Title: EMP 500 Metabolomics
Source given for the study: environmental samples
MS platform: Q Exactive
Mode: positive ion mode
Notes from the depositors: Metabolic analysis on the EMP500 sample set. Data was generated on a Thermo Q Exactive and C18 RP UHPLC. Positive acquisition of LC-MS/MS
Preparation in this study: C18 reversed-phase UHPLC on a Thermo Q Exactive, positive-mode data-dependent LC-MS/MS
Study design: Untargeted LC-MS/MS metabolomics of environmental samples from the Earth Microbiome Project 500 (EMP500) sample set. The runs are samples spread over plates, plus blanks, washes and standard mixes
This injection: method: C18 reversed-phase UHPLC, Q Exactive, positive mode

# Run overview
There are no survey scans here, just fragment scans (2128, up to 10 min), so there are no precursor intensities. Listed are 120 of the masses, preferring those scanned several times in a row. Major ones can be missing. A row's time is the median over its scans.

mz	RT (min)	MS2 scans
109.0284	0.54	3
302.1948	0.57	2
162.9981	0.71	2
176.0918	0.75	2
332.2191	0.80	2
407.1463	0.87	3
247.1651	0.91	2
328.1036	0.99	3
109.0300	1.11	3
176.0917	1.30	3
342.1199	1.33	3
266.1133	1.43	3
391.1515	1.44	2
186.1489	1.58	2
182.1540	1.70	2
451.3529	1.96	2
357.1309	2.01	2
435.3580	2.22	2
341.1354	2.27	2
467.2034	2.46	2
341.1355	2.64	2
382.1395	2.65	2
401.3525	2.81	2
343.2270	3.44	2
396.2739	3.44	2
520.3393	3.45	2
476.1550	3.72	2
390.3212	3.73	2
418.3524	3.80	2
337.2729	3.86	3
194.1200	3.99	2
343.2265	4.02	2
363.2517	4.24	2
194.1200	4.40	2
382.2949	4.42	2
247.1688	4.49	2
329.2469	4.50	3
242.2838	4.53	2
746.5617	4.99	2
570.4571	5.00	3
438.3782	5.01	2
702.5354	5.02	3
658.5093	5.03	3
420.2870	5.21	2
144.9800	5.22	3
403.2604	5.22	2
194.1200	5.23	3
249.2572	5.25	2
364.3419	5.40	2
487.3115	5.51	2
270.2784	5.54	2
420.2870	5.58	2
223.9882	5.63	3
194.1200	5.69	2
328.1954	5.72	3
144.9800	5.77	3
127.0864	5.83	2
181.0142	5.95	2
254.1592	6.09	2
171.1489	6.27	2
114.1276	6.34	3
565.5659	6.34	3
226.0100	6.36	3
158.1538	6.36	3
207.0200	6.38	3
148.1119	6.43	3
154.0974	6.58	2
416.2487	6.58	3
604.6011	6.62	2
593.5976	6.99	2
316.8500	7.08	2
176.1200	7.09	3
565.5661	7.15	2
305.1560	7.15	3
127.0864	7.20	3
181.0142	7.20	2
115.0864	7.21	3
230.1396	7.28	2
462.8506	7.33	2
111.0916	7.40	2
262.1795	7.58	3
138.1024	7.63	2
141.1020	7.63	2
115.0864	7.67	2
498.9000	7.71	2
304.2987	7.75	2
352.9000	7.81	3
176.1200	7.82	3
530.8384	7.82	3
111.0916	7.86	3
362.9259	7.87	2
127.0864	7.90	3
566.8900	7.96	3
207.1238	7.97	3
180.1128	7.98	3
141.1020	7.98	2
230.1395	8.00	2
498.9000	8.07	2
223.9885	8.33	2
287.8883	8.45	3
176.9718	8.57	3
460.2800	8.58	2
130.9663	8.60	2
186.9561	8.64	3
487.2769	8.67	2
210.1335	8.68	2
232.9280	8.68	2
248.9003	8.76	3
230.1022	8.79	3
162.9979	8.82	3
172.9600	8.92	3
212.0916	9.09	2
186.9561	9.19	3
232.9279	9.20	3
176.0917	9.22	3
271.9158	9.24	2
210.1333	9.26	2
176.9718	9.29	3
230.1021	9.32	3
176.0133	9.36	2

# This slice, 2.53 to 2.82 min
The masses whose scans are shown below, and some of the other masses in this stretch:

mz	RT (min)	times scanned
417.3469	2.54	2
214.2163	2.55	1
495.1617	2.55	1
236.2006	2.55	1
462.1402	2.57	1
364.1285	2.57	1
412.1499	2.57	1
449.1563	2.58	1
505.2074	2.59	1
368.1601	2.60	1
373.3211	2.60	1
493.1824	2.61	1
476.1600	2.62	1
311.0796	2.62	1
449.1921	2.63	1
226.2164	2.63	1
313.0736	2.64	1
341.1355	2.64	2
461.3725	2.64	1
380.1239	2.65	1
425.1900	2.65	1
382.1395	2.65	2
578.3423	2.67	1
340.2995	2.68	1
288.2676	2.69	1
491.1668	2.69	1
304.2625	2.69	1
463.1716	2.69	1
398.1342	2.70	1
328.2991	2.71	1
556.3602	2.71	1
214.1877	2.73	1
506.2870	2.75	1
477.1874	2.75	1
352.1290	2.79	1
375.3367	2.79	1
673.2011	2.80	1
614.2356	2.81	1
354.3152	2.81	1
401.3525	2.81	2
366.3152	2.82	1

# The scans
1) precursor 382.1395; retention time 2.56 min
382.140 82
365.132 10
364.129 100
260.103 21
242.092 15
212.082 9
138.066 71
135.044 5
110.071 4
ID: Likely formula C20H19N3O5 ([M+H]+, ion C20H20N3O5+). Estimated probability 0.99. Class: Benzodioxoles.
Peak formulas, by exact mass: 382.140 = precursor; 364.129 = C20H18N3O4+ (loss of H2O); 260.103 = C13H14N3O3+; 242.092 = C13H12N3O2+; 212.082 = C12H10N3O+; 138.066 = C6H8N3O+; 135.044 = C8H7O2+

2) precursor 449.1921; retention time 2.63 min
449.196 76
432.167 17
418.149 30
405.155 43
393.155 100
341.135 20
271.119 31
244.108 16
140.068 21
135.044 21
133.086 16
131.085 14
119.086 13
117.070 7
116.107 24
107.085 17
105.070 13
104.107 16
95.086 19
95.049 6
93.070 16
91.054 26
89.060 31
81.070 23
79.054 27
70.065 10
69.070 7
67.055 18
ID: Losses from the precursor: NH3 to 432.167. Tentative formulas, best first: C22H29N2O8+, score 0.53. Top candidate: [M+H]+ of C22H28N2O8. Under C22H29N2O8+: fragments: 432.167 C22H26NO8+, 418.149 C21H24NO8+, 405.155 C21H25O8+, 393.155 C20H25O8+, 341.135 C15H21N2O7+, 271.119 C13H19O6+, 135.044 C8H7O2+, 133.086 C6H13O3+, 131.085 C10H11+, 119.086 C9H11+, 117.070 C9H9+, 116.107 C6H14NO+, 107.085 C8H11+, 105.070 C8H9+, 104.107 C5H14NO+, 95.086 C7H11+, 95.049 C6H7O+, 93.070 C7H9+, 91.054 C7H7+, 89.060 C4H9O2+, 81.070 C6H9+, 79.054 C6H7+, 70.065 C4H8N+, 69.070 C5H9+, 67.055 C5H7+. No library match.

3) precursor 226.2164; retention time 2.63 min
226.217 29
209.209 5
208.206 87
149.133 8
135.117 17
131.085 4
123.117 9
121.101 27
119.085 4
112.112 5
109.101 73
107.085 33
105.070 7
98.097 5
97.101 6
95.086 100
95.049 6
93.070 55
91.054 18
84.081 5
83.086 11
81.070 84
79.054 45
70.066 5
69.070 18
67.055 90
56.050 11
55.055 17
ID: Likely formula C14H27NO ([M+H]+, ion C14H28NO+). Estimated probability 0.80.
Peak formulas, by exact mass: 226.217 = precursor; 208.206 = C14H26N+ (loss of H2O); 149.133 = C11H17+; 123.117 = C9H15+; 121.101 = C9H13+; 119.085 = C9H11+; 112.112 = C7H14N+; 109.101 = C8H13+; 107.085 = C8H11+; 105.070 = C8H9+; 98.097 = C6H12N+; 97.101 = C7H13+; 95.086 = C7H11+; 95.049 = C6H7O+; 93.070 = C7H9+; 91.054 = C7H7+; 84.081 = C5H10N+; 83.086 = C6H11+; 81.070 = C6H9+; 79.054 = C6H7+; 70.066 = C4H8N+; 69.070 = C5H9+; 67.055 = C5H7+; 56.050 = C3H6N+; 55.055 = C4H7+

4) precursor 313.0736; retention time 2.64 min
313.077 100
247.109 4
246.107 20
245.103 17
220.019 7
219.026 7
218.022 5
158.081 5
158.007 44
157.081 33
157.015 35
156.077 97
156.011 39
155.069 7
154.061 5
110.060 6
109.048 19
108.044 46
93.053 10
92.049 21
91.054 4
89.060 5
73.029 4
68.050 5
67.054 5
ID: Fragments with one fitting formula: 156.077 C6H10N3O2+, 154.061 C6H8N3O2+, 110.060 C6H8NO+, 108.044 C6H6NO+, 92.049 C6H6N+. No confident formula. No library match.

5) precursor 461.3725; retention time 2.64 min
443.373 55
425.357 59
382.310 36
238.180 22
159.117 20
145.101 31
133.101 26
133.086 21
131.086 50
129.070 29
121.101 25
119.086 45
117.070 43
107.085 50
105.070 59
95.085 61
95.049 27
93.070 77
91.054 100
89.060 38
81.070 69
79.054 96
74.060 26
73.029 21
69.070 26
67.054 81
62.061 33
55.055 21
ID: Fragments with one fitting formula: 159.117 C12H15+, 145.101 C11H13+, 133.101 C10H13+, 133.086 C6H13O3+, 131.086 C10H11+, 129.070 C10H9+, 121.101 C9H13+, 119.086 C9H11+, 117.070 C9H9+, 107.085 C8H11+, 105.070 C8H9+, 95.085 C7H11+, 95.049 C6H7O+, 93.070 C7H9+, 91.054 C7H7+, 89.060 C4H9O2+, 81.070 C6H9+, 79.054 C6H7+, 74.060 C3H8NO+, 73.029 C3H5O2+, 69.070 C5H9+, 67.054 C5H7+, 62.061 C2H8NO+, 55.055 C4H7+. No confident formula. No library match.

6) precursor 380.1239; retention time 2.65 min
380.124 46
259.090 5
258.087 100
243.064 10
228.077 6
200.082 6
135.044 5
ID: Tentative formulas, best first: C20H18N3O5+, score 0.60. Top candidate: [M+H]+ of C20H17N3O5. Under C20H18N3O5+: assigned product ions: 258.087 C13H12N3O3+, 228.077 C12H10N3O2+, 200.082 C11H10N3O+, 135.044 C8H7O2+. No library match.

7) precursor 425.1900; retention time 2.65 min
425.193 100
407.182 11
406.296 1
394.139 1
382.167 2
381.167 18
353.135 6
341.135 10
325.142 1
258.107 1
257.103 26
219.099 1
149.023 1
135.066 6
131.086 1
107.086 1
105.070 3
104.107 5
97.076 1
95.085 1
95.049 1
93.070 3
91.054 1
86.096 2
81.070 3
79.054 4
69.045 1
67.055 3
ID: Best ion formula, uncertain: C21H25N6O4+. Estimated probability 0.76.
Peak formulas, by exact mass: 425.193 = precursor; 407.182 = C21H23N6O3+ (loss of H2O); 381.167 = C19H21N6O3+ (loss of C2H4O); 353.135 = C17H17N6O3+ (loss of C4H8O); 341.135 = C16H17N6O3+ (loss of C5H8O); 257.103 = C13H13N4O2+; 219.099 = C9H11N6O+; 149.023 = C8H5O3+; 135.066 = C6H7N4+; 131.086 = C10H11+; 105.070 = C8H9+; 104.107 = C5H14NO+; 97.076 = C5H9N2+; 95.049 = C6H7O+; 93.070 = C7H9+; 91.054 = C7H7+; 86.096 = C5H12N+; 81.070 = C6H9+; 79.054 = C6H7+; 69.045 = C3H5N2+; 67.055 = C5H7+

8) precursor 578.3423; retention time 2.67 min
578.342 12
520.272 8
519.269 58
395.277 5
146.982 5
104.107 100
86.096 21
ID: Tentatively the lipid LPC 18:0;O2 (C26H54NO9P, [M+Na]+). Estimated probability 0.61.
Peak formulas, by exact mass: 578.342 = precursor; 519.269 = C23H45NaO9P+ (loss of C3H9N); 395.277 = C21H40NaO5+; 146.982 = C2H5NaO4P+; 104.107 = C5H14NO+; 86.096 = C5H12N+

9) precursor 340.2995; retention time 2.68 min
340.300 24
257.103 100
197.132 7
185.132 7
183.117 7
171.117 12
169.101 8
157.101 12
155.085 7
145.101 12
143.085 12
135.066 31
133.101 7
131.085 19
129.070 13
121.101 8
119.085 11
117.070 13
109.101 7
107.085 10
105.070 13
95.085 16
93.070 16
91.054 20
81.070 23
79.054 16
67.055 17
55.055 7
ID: Best ion formula, uncertain: C24H38N+. Estimated probability 0.59.
Peak formulas, by exact mass: 340.300 = precursor; 197.132 = C15H17+; 185.132 = C14H17+; 183.117 = C14H15+; 171.117 = C13H15+; 169.101 = C13H13+; 157.101 = C12H13+; 155.085 = C12H11+; 145.101 = C11H13+; 143.085 = C11H11+; 133.101 = C10H13+; 131.085 = C10H11+; 129.070 = C10H9+; 121.101 = C9H13+; 119.085 = C9H11+; 117.070 = C9H9+; 109.101 = C8H13+; 107.085 = C8H11+; 105.070 = C8H9+; 95.085 = C7H11+; 93.070 = C7H9+; 91.054 = C7H7+; 81.070 = C6H9+; 79.054 = C6H7+; 67.055 = C5H7+; 55.055 = C4H7+

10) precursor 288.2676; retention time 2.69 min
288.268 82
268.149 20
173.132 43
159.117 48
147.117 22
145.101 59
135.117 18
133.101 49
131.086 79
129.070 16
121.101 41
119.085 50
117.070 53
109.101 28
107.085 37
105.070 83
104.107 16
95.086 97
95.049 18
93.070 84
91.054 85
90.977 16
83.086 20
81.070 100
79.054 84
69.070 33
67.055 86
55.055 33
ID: Ion formula C20H34N+; adduct and structure open. Estimated probability 0.99.
Possible structures for C20H33N [M+H]+ (probability): icosa-5,8,11,14,17-pentaen-1-amine, CCC=CCC=CCC=CCC=CCC=CCCCCN: 25%; none of these: 75%
Peak formulas, by exact mass: 288.268 = precursor; 173.132 = C13H17+; 159.117 = C12H15+; 147.117 = C11H15+; 145.101 = C11H13+; 135.117 = C10H15+; 133.101 = C10H13+; 131.086 = C10H11+; 129.070 = C10H9+; 121.101 = C9H13+; 119.085 = C9H11+; 117.070 = C9H9+; 109.101 = C8H13+; 107.085 = C8H11+; 105.070 = C8H9+; 95.086 = C7H11+; 93.070 = C7H9+; 91.054 = C7H7+; 83.086 = C6H11+; 81.070 = C6H9+; 79.054 = C6H7+; 69.070 = C5H9+; 67.055 = C5H7+; 55.055 = C4H7+

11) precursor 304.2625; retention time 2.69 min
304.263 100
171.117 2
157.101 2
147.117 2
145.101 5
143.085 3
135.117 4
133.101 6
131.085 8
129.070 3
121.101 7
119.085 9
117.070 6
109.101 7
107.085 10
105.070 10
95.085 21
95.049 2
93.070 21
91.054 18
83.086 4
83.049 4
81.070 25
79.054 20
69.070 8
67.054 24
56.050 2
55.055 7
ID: Ion formula C20H34NO+; adduct and structure open. Estimated probability 1.00.
Peak formulas, by exact mass: 304.263 = precursor; 157.101 = C12H13+; 147.117 = C11H15+; 145.101 = C11H13+; 143.085 = C11H11+; 135.117 = C10H15+; 133.101 = C10H13+; 131.085 = C10H11+; 129.070 = C10H9+; 121.101 = C9H13+; 119.085 = C9H11+; 117.070 = C9H9+; 109.101 = C8H13+; 107.085 = C8H11+; 105.070 = C8H9+; 95.085 = C7H11+; 95.049 = C6H7O+; 93.070 = C7H9+; 91.054 = C7H7+; 83.086 = C6H11+; 83.049 = C5H7O+; 81.070 = C6H9+; 79.054 = C6H7+; 69.070 = C5H9+; 67.054 = C5H7+; 56.050 = C3H6N+; 55.055 = C4H7+

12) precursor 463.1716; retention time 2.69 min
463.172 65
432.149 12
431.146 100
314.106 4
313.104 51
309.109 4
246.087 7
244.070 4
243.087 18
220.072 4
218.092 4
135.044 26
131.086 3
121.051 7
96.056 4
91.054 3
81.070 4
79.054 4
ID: Losses from the precursor: CH4O to 431.146. Fragments with one fitting formula: 121.051 C5H5N4+. Tentative formulas, best first: C23H23N6O5+, score 0.22. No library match.

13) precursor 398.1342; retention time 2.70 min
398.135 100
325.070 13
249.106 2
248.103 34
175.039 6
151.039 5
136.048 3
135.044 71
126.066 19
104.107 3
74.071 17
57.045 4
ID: Ion C20H20N3O6+; neutral C20H19N3O6, RDBE 13; structure open.
Peak formulas, by exact mass: 398.135 = precursor; 325.070 = C18H13O6+ (loss of C2H7N3); 248.103 = C12H14N3O3+; 175.039 = C10H7O3+; 151.039 = C8H7O3+; 135.044 = C8H7O2+; 126.066 = C5H8N3O+; 57.045 = C2H5N2+

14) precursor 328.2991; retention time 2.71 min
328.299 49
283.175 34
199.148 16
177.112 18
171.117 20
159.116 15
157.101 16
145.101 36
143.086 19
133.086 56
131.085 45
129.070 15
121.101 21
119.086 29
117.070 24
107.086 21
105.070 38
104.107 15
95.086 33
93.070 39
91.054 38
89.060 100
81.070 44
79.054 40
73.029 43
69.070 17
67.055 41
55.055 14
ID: Best ion formula, uncertain: C23H38N+. Estimated probability 0.70.
Peak formulas, by exact mass: 328.299 = precursor; 199.148 = C15H19+; 171.117 = C13H15+; 159.116 = C12H15+; 157.101 = C12H13+; 145.101 = C11H13+; 143.086 = C11H11+; 131.085 = C10H11+; 129.070 = C10H9+; 121.101 = C9H13+; 119.086 = C9H11+; 117.070 = C9H9+; 107.086 = C8H11+; 105.070 = C8H9+; 95.086 = C7H11+; 93.070 = C7H9+; 91.054 = C7H7+; 81.070 = C6H9+; 79.054 = C6H7+; 69.070 = C5H9+; 67.055 = C5H7+; 55.055 = C4H7+

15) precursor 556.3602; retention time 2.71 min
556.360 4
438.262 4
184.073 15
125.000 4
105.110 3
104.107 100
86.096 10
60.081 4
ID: Appears at about the same time as scan 8, and the two masses fit one molecule, C26H54NO9P, as [M+Na]+ there and [M+H]+ here. Tentatively the lipid LPC 18:0;O2 (C26H54NO9P, [M+H]+). Estimated probability 0.76.
Peak formulas, by exact mass: 556.360 = precursor; 184.073 = C5H15NO4P+; 104.107 = C5H14NO+; 86.096 = C5H12N+

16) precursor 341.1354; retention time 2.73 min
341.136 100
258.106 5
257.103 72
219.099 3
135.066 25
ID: Likely formula C16H16N6O3 ([M+H]+, ion C16H17N6O3+). Estimated probability 0.73.
Possible structures for C16H16N6O3 [M+H]+ (probability): clathridimine, CN1C(=N)NC(=Nc2nc(Cc3ccc4c(c3)OCO4)cn2C)C1=O: 25%; Cc1noc(CNc2ncc(Cc3ccc4c(c3)OCO4)c(N)n2)n1 (in silico): 5%; none of these: 70%
Peak formulas, by exact mass: 341.136 = precursor; 257.103 = C13H13N4O2+ (loss of C3H4N2O); 135.066 = C6H7N4+

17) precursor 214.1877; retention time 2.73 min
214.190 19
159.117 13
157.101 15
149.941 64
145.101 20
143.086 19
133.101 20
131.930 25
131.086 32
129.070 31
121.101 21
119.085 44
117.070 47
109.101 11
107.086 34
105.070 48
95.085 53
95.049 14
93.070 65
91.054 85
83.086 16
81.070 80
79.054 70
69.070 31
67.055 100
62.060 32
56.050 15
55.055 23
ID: Best ion formula, uncertain: C13H25O2+. What was isolated is the M+1 isotope of that ion. Estimated probability 0.77.

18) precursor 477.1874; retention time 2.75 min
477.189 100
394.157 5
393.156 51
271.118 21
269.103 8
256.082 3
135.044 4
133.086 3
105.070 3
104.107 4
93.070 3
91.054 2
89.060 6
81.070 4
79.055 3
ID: Fragments with one fitting formula: 133.086 C6H13O3+, 105.070 C8H9+, 104.107 C5H14NO+, 93.070 C7H9+, 89.060 C4H9O2+, 81.070 C6H9+, 79.055 C6H7+. No confident formula. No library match.

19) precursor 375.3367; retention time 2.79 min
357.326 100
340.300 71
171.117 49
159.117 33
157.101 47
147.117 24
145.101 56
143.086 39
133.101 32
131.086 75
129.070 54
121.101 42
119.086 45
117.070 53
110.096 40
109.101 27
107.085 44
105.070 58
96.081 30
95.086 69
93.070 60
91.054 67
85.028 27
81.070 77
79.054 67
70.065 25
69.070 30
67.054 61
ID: Likely formula C24H42N2O ([M+H]+, ion C24H43N2O+). Estimated probability 0.78.
Peak formulas, by exact mass: 357.326 = C24H41N2+ (loss of H2O); 340.300 = C24H38N+ (loss of H2O + NH3); 171.117 = C13H15+; 159.117 = C12H15+; 157.101 = C12H13+; 147.117 = C11H15+; 145.101 = C11H13+; 143.086 = C11H11+; 133.101 = C10H13+; 131.086 = C10H11+; 129.070 = C10H9+; 121.101 = C9H13+; 119.086 = C9H11+; 117.070 = C9H9+; 110.096 = C7H12N+; 109.101 = C8H13+; 107.085 = C8H11+; 105.070 = C8H9+; 96.081 = C6H10N+; 95.086 = C7H11+; 93.070 = C7H9+; 91.054 = C7H7+; 81.070 = C6H9+; 79.054 = C6H7+; 70.065 = C4H8N+; 69.070 = C5H9+; 67.054 = C5H7+

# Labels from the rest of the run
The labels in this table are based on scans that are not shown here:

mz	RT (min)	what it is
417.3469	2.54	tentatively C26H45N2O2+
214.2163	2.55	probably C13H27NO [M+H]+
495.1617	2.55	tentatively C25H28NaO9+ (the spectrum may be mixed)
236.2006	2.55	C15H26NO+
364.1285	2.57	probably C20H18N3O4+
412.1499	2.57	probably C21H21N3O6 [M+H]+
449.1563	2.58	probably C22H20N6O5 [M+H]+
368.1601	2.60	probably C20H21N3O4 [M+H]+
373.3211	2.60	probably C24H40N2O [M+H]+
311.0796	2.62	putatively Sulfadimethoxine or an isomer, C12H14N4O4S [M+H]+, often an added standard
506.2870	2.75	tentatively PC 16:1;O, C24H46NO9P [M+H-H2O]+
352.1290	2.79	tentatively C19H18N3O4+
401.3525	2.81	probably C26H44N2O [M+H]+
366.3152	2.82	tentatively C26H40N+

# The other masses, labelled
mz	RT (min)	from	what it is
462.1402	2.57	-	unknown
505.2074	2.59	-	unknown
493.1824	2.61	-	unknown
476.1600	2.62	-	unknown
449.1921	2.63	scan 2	unknown
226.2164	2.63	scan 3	probably C14H27NO [M+H]+
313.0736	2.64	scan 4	unknown
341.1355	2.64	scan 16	probably C16H16N6O3 [M+H]+
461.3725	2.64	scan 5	unknown
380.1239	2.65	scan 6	unknown
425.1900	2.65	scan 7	tentatively C21H25N6O4+
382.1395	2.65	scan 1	probably C20H19N3O5 [M+H]+
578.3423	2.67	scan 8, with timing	probably [M+Na]+ of the molecule that gives 556.3602 (tentatively LPC 18:0;O2)
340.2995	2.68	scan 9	tentatively C24H38N+
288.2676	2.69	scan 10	C20H34N+
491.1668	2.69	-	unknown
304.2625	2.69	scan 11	C20H34NO+
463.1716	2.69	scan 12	unknown
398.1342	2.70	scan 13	C20H20N3O6+
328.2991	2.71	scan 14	tentatively C23H38N+
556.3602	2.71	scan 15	tentatively LPC 18:0;O2, C26H54NO9P [M+H]+
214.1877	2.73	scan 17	perhaps an isotope peak of C13H25O2+
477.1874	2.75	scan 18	unknown
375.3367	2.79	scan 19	probably C24H42N2O [M+H]+
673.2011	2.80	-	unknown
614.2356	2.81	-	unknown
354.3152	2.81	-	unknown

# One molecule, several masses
- At 2.71 min, 2 masses probably come from one molecule, tentatively LPC 18:0;O2 (C26H54NO9P): 556.3602 [M+H]+ and 578.3423 [M+Na]+.